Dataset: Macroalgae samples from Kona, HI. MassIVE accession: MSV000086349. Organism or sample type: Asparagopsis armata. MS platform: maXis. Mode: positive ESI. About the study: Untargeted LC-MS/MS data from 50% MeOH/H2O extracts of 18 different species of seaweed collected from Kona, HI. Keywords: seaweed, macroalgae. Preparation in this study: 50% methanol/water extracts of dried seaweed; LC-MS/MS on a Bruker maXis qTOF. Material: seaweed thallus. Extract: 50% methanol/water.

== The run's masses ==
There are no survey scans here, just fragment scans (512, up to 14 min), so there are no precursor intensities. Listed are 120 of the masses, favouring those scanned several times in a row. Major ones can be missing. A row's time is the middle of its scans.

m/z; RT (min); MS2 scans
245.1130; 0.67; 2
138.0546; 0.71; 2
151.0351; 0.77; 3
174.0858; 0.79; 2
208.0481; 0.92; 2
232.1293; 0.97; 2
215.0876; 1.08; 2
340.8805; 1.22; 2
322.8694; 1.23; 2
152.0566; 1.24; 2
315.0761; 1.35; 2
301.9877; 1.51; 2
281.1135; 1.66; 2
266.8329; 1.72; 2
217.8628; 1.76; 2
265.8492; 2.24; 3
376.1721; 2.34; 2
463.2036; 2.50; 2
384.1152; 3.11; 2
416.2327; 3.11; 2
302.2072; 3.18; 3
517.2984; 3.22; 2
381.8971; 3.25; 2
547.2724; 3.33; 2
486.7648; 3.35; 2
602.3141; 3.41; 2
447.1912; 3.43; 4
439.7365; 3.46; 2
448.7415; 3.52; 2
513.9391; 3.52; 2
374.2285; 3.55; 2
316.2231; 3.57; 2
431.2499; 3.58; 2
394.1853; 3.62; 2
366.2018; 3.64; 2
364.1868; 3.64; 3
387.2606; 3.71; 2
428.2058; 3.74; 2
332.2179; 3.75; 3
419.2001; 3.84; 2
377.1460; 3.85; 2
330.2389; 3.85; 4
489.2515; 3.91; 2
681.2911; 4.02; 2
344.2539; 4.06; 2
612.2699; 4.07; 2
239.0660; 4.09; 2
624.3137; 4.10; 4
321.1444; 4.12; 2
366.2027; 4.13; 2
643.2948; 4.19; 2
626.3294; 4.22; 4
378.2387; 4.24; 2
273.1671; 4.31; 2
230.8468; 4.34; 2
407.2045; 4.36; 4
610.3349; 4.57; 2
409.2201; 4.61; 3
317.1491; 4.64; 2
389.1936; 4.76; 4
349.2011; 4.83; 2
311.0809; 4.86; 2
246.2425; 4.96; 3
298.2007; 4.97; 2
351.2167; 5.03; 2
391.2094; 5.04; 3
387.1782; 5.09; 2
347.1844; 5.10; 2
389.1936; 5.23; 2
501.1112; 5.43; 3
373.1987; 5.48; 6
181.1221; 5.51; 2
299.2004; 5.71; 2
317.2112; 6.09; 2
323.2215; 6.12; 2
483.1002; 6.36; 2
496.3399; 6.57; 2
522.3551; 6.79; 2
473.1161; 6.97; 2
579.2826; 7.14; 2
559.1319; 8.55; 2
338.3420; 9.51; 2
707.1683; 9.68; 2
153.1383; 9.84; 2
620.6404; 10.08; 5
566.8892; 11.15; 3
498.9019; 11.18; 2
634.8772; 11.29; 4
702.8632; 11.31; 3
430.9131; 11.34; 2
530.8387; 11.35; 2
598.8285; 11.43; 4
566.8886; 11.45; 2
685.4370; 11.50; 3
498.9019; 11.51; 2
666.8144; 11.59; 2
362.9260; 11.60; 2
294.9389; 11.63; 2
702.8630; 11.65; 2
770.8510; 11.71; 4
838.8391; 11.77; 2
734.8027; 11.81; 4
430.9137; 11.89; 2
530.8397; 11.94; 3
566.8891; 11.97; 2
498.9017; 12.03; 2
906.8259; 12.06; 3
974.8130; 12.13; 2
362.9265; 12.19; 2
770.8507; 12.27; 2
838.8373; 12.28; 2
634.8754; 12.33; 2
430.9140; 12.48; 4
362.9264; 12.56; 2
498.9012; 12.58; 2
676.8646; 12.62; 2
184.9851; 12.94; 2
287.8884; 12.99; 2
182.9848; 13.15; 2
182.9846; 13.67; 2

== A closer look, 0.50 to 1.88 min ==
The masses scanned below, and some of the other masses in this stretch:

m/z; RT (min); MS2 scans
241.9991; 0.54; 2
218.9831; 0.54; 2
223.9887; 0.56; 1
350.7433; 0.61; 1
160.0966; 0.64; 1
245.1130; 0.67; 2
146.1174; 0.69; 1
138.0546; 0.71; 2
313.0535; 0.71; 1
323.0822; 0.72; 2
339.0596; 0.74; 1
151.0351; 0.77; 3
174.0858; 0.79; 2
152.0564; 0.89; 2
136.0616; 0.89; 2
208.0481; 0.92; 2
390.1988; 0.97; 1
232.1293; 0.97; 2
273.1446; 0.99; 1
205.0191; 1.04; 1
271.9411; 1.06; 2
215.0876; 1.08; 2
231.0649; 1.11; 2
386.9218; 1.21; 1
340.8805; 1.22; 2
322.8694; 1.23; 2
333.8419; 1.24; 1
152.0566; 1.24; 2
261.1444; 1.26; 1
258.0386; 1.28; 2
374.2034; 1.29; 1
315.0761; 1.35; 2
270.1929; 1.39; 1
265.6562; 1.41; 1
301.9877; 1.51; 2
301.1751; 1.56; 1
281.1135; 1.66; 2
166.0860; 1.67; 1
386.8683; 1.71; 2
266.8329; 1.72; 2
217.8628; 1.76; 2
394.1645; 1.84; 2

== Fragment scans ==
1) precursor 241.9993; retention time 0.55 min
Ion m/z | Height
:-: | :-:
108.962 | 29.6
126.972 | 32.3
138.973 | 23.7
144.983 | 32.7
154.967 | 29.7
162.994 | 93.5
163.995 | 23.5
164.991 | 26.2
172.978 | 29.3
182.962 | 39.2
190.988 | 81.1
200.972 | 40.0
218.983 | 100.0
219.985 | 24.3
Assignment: Reads as inorganic or metal-containing ion.

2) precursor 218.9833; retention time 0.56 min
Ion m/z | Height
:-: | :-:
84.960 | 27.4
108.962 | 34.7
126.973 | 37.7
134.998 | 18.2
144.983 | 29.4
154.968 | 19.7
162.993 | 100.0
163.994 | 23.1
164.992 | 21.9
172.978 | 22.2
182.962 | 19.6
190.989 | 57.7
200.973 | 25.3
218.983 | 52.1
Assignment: Reads as inorganic or metal-containing ion.

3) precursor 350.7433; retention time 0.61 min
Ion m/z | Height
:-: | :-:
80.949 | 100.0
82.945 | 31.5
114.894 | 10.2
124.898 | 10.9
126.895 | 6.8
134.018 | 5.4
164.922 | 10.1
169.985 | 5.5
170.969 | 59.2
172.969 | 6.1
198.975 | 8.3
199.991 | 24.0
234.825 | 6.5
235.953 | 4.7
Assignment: Reads as inorganic or metal-containing ion.

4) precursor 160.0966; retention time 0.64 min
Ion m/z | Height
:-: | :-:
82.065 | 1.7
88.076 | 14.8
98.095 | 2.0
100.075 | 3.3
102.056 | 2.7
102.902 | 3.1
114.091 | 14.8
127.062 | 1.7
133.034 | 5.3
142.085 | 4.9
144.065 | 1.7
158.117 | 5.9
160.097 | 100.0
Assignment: Likely formula C7H13NO3 ([M+H]+, ion C7H14NO3+). This scan alone may not settle the call.
Ranked candidates for C7H13NO3 [M+H]+: Betonicine, C[N+]1(C)CC(O)CC1C(=O)[O-]: 0.23; 1-ethyl-4-hydroxypyrrolidine-2-carboxylic acid, CCN1CC(O)CC1C(=O)O: 0.05; 4-hydroxy-1-methylpiperidine-2-carboxylic acid, CN1CCC(O)CC1C(=O)O: 0.03; something else: 0.69
Annotated peaks: m/z 82.065 C5H8N+ loss of C2H6O3; m/z 88.076 C4H10NO+ loss of C3H4O2; m/z 114.091 C6H12NO+ loss of CH2O2; m/z 144.065 C6H10NO3+ loss of CH4; m/z 160.097 precursor

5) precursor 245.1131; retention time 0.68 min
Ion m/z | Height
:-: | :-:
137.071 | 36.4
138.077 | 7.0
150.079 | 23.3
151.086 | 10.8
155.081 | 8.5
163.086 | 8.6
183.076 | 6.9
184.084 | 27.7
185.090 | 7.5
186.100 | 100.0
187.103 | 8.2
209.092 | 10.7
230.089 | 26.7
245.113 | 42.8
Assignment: [M+H]+ of C10H16N2O5, probably Palythine, COC1=C(NCC(=O)O)CC(O)(CO)CC1=N. Class: Carboxylic acids and derivatives.
Ranked candidates for C10H16N2O5 [M+H]+: Palythine, COC1=C(NCC(=O)O)CC(O)(CO)CC1=N: 0.81; something else: 0.19
Annotated peaks: m/z 137.071 C7H9N2O+; m/z 150.079 C8H10N2O+•; m/z 155.081 C7H11N2O2+ loss of C3H6O3; m/z 163.086 C9H11N2O+; m/z 183.076 C8H11N2O3+ loss of C2H6O2; m/z 184.084 C8H12N2O3+•; m/z 209.092 C10H13N2O3+ loss of 2 H2O; m/z 230.089 C9H14N2O5+•; m/z 245.113 precursor

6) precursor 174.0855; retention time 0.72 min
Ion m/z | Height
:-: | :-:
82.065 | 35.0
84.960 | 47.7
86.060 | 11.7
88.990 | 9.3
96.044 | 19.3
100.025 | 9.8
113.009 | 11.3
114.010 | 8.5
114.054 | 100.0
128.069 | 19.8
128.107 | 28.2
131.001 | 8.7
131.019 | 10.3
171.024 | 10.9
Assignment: By mass alone: 114.054 C5H8NO2+, 86.060 C4H8NO+.

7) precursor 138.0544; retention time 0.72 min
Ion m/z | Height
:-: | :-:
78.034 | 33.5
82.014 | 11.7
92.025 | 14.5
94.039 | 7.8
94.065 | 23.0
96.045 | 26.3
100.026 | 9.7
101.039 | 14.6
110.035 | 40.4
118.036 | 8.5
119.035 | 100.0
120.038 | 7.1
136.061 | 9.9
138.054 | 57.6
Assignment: Tentative composition C7H8NO2+. This scan alone may not settle the call.

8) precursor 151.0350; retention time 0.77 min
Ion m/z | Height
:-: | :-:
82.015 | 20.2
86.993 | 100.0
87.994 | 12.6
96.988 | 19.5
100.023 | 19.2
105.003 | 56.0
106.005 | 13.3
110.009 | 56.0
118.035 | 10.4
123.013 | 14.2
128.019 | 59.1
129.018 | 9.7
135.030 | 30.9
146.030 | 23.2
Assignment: Unknown.

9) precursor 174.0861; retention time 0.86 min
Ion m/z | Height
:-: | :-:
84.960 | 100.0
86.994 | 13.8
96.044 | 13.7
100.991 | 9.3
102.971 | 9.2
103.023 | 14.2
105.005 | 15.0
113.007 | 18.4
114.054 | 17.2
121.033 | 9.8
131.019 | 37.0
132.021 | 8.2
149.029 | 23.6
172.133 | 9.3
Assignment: By mass alone: 114.054 C5H8NO2+.

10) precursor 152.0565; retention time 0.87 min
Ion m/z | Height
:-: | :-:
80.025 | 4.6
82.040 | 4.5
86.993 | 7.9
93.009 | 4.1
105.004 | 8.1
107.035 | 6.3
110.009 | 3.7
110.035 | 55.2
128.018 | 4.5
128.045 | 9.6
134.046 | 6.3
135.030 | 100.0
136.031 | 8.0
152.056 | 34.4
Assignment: Formula C5H5N5O, ion [M+H]+. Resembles guanine (Nc1nc(O)c2[nH]cnc2n1) but not peak for peak; possibly an isomer. Compound class: Imidazopyrimidines.
Annotated peaks: m/z 110.035 C4H4N3O+ loss of CH2N2; m/z 134.046 C5H4N5+ loss of H2O; m/z 135.030 C5H3N4O+ loss of NH3; m/z 152.056 precursor

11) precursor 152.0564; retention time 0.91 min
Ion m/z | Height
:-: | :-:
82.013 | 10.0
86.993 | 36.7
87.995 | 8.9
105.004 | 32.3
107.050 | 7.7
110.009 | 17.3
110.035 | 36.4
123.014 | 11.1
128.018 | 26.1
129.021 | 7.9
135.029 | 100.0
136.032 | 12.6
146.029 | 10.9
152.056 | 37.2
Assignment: Ion formula C5H6N5O+; adduct and structure open. Class: Imidazopyrimidines. This scan alone may not settle the call.
Annotated peaks: m/z 110.035 C4H4N3O+ loss of CH2N2; m/z 135.029 C5H3N4O+ loss of NH3; m/z 152.056 precursor

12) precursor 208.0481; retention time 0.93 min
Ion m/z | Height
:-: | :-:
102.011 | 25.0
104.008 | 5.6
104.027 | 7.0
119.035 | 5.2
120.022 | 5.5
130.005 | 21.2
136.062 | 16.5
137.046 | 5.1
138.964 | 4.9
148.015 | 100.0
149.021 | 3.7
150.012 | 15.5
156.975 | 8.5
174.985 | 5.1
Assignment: Formula candidates: C6H11ClN3O3+ 0.15. By mass alone: 137.046 C5H5N4O+, 136.062 C5H6N5+, 119.035 C5H3N4+. Commonly read as 136.062 (protonated adenine), though other structures fit.

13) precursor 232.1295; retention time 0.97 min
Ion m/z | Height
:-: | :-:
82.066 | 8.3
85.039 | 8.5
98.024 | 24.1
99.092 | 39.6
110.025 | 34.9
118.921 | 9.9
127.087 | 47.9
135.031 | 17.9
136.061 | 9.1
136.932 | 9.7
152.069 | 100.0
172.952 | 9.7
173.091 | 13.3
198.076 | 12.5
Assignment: Tentative composition C9H18N3O4+. This spectrum alone may not be enough to confirm it.
Ranked candidates for C9H17N3O4 [M+H]+: Asn-Val, CC(C)C(NC(=O)C(N)CC(N)=O)C(=O)O: 0.20; something else: 0.80
Annotated peaks: m/z 82.066 C5H8N+; m/z 85.039 C3H5N2O+; m/z 98.024 C4H4NO2+; m/z 99.092 C5H11N2+; m/z 110.025 C5H4NO2+; m/z 127.087 C6H11N2O+; m/z 135.031 C7H5NO2+•; m/z 136.061 C4H10NO4+ loss of C5H8N2; m/z 173.091 C7H13N2O3+ loss of C2H5NO

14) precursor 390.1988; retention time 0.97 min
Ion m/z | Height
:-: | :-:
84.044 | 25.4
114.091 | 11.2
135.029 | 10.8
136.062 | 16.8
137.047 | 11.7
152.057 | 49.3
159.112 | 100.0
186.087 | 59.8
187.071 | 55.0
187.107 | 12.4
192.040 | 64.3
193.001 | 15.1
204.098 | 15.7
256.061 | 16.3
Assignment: By mass alone: 84.044 C4H6NO+. Commonly read as 84.044 (glutamate or glutamine fragment), though other structures fit.

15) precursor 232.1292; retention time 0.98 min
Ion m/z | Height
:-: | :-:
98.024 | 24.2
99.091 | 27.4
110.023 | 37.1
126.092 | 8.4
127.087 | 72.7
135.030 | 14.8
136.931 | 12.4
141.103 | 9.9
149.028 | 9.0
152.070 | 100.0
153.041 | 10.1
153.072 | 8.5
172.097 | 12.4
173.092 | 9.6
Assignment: Likely formula C9H17N3O4 ([M+H]+, ion C9H18N3O4+). Class: Carboxylic acids and derivatives.
Ranked candidates for C9H17N3O4 [M+H]+: Asn-Val, CC(C)C(NC(=O)C(N)CC(N)=O)C(=O)O: 0.11; something else: 0.89
Annotated peaks: m/z 98.024 C4H4NO2+; m/z 99.091 C5H11N2+; m/z 110.023 C5H4NO2+; m/z 127.087 C6H11N2O+; m/z 141.103 C7H13N2O+ loss of C2H5NO3; m/z 152.070 C8H10NO2+; m/z 172.097 C8H14NO3+ loss of CH4N2O; m/z 173.092 C7H13N2O3+ loss of C2H5NO

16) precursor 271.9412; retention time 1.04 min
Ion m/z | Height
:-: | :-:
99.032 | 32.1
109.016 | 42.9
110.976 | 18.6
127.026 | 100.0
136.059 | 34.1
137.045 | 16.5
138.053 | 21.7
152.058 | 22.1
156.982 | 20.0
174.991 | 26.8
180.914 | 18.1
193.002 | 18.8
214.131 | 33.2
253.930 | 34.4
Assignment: Mass differences fit H2O to 253.930.

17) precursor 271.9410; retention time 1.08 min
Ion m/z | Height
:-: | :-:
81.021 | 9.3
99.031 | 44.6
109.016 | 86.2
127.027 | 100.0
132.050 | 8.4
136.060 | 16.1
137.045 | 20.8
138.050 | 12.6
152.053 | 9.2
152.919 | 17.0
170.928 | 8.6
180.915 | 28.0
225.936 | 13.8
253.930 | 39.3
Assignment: Mass differences fit H2O to 253.930, CH2O2 to 225.936.

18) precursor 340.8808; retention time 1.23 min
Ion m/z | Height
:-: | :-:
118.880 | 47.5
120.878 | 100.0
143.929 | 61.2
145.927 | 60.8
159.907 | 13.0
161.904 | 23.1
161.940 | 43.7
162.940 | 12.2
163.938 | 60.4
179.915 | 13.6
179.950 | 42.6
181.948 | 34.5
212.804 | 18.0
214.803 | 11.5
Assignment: Reads as inorganic or metal-containing ion.

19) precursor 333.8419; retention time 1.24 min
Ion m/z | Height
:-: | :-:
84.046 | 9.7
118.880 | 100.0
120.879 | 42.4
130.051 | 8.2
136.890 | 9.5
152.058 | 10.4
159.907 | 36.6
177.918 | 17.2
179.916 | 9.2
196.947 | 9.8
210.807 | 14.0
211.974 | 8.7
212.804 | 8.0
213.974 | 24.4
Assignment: Reads as inorganic or metal-containing ion.

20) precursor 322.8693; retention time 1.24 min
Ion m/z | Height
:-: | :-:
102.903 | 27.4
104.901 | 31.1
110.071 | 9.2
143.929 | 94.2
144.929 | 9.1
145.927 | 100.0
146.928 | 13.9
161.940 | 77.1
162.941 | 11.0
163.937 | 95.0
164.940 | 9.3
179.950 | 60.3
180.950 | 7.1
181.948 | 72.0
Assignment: Reads as inorganic or metal-containing ion.

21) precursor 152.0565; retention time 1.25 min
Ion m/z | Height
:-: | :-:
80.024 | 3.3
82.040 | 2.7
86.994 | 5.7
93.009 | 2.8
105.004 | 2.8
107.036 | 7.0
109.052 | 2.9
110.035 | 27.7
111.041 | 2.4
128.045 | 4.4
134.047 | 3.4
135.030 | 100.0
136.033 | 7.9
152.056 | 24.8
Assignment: guanine, C5H5N5O, [M+H]+, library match (level 2). SMILES Nc1nc(O)c2[nH]cnc2n1 Could also be Isoguanine (Nc1nc(=O)[nH]c2nc[nH]c12). Compound class: Organoheterocyclic compounds / Imidazopyrimidines.
Annotated peaks: m/z 110.035 C4H4N3O+ loss of CH2N2; m/z 135.030 C5H3N4O+ loss of NH3; m/z 152.056 precursor

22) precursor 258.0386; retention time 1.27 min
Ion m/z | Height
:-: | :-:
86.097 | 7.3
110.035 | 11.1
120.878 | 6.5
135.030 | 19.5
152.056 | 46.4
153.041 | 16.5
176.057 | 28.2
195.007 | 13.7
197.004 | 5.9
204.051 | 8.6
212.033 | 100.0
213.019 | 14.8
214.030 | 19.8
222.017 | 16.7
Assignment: Likely formula C8H8ClN5O3 ([M+H]+, ion C8H9ClN5O3+).
Annotated peaks: m/z 110.035 C4H4N3O+; m/z 135.030 C5H3N4O+; m/z 152.056 C5H6N5O+; m/z 153.041 C5H5N4O2+; m/z 176.057 C7H6N5O+ loss of CH3ClO2; m/z 195.007 C7H4ClN4O+ loss of CH5NO2; m/z 204.051 C8H6N5O2+; m/z 212.033 C7H7ClN5O+ loss of CH2O2; m/z 222.017 C8H5ClN5O+ loss of 2 H2O

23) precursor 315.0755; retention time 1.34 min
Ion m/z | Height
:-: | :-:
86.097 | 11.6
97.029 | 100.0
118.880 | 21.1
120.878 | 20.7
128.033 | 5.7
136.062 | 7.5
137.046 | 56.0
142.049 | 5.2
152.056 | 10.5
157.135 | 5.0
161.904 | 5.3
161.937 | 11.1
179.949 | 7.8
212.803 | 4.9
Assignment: Formula candidates: C11H15N4O5S+ 0.19. By mass alone: 142.049 C6H8NO3+, 137.046 C5H5N4O+, 97.029 C5H5O2+.

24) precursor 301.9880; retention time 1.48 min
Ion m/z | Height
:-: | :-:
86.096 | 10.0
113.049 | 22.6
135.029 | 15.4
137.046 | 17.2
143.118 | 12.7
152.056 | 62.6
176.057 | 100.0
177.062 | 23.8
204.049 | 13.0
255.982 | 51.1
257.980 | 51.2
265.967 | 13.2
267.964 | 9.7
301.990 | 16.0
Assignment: Mass differences fit 2 H2O to 265.967, CH2O2 to 255.982. By mass alone: 86.096 C5H12N+.

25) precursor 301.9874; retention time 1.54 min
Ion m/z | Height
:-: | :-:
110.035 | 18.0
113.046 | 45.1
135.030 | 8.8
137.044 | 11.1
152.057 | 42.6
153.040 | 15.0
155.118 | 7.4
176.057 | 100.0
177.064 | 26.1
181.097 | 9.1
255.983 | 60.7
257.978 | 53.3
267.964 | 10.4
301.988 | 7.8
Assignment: No confident match or formula.

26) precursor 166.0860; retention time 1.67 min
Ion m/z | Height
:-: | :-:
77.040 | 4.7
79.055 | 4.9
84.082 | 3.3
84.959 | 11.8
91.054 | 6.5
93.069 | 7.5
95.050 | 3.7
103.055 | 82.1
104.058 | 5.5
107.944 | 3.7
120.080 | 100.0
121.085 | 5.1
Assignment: Putatively Phenylalanine (C9H11NO2, [M+H]+): NC(Cc1ccccc1)C(=O)O. (Organic acids and derivatives / Carboxylic acids and derivatives).
Annotated peaks: m/z 79.055 C6H7+ loss of C3H5NO2; m/z 91.054 C7H7+ benzyl/tropylium; m/z 103.055 C8H7+ loss of CH5NO2; m/z 120.080 C8H10N+ phenylalanine immonium

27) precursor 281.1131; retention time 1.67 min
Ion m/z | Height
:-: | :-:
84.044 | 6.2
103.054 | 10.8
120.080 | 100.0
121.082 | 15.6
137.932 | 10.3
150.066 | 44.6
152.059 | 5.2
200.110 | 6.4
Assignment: Tentative composition C13H17N2O5+. Class: Carboxylic acids and derivatives.
Ranked candidates for C13H16N2O5 [M+H]+: H-phe-asp-oh, NC(Cc1ccccc1)C(=O)NC(CC(=O)O)C(=O)O: 0.46; something else: 0.54
Annotated peaks: m/z 84.044 C4H6NO+; m/z 103.054 C8H7+; m/z 120.080 C8H10N+

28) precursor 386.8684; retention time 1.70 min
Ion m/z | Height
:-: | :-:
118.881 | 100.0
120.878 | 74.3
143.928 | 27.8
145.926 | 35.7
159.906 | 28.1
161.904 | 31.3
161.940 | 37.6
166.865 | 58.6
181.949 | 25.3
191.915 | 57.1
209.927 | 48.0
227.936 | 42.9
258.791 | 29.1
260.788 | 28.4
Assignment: Reads as inorganic or metal-containing ion.

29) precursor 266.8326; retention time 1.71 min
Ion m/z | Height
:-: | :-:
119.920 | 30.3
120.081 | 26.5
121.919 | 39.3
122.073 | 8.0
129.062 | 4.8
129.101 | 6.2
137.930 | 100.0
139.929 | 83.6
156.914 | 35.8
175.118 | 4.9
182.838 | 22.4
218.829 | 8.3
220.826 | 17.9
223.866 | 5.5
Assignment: Reads as inorganic or metal-containing ion.

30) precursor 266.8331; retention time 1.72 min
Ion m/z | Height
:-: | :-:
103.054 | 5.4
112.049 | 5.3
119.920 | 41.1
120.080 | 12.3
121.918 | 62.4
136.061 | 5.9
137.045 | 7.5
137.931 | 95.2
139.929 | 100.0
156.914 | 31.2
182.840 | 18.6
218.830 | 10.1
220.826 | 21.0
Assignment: Reads as inorganic or metal-containing ion.

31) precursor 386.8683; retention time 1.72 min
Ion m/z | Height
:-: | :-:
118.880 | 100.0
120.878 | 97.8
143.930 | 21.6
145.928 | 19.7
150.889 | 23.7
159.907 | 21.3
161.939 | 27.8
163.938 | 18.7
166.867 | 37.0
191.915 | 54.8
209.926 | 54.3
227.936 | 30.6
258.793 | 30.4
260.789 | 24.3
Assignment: Reads as inorganic or metal-containing ion.

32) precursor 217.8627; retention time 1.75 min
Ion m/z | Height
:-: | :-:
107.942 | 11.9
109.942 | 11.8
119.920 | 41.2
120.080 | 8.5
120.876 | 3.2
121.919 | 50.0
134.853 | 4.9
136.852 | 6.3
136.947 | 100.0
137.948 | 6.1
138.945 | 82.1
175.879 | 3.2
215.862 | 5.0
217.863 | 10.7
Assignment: Reads as inorganic or metal-containing ion.

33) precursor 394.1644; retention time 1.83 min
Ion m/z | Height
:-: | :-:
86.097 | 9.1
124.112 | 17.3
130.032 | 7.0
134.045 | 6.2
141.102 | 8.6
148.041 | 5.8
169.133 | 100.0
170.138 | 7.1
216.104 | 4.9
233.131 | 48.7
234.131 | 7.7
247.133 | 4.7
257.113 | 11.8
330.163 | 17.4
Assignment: Likely formula C15H27N3O7S ([M+H]+, ion C15H28N3O7S+). Class: Polypeptides.
Ranked candidates for C15H27N3O7S [M+H]+: CC(C)CC(NC(=O)C(N)CCS(C)=O)C(=O)NC(CC(=O)O)C(=O)O (in silico): 0.07; CCC(C)C(NC(=O)C(N)CCS(C)=O)C(=O)NC(CC(=O)O)C(=O)O (in silico): 0.06; something else: 0.87
Annotated peaks: m/z 86.097 C5H12N+; m/z 124.112 C8H14N+; m/z 130.032 C5H8NOS+; m/z 134.045 C4H8NO4+; m/z 141.102 C7H13N2O+; m/z 169.133 C9H17N2O+; m/z 233.131 C10H21N2O2S+; m/z 257.113 C11H17N2O5+

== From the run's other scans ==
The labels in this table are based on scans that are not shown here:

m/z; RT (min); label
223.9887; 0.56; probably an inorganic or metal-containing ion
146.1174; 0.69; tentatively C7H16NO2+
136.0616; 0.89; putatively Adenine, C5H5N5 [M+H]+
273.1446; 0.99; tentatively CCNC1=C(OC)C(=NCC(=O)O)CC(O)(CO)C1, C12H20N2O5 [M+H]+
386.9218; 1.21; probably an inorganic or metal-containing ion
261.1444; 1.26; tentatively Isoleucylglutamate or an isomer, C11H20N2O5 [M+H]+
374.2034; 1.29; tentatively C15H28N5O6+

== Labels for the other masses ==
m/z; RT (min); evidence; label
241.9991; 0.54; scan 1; probably an inorganic or metal-containing ion
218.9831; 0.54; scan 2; probably an inorganic or metal-containing ion
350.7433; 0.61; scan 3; probably an inorganic or metal-containing ion
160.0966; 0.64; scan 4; probably C7H13NO3 [M+H]+
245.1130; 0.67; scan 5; likely Palythine, C10H16N2O5 [M+H]+
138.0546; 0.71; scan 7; tentatively C7H8NO2+
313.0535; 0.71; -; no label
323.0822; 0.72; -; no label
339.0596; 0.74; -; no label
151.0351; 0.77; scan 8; no label
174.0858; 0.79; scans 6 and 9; no label
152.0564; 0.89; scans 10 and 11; tentatively guanine or an isomer, C5H5N5O [M+H]+
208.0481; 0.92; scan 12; no label
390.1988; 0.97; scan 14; no label
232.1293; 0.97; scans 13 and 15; probably C9H17N3O4 [M+H]+
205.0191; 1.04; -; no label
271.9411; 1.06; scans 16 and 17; no label
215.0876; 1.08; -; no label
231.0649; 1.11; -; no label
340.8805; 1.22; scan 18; probably an inorganic or metal-containing ion
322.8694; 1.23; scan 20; probably an inorganic or metal-containing ion
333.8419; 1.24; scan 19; probably an inorganic or metal-containing ion
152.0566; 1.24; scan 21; putatively guanine or an isomer, C5H5N5O [M+H]+
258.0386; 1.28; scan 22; probably C8H8ClN5O3 [M+H]+
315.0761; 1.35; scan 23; no label
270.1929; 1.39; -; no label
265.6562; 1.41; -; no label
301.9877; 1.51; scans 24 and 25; no label
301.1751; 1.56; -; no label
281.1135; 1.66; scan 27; tentatively C13H17N2O5+
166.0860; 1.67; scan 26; putatively Phenylalanine, C9H11NO2 [M+H]+
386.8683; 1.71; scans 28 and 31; probably an inorganic or metal-containing ion
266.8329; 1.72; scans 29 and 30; probably an inorganic or metal-containing ion
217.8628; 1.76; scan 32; probably an inorganic or metal-containing ion
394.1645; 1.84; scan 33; probably C15H27N3O7S [M+H]+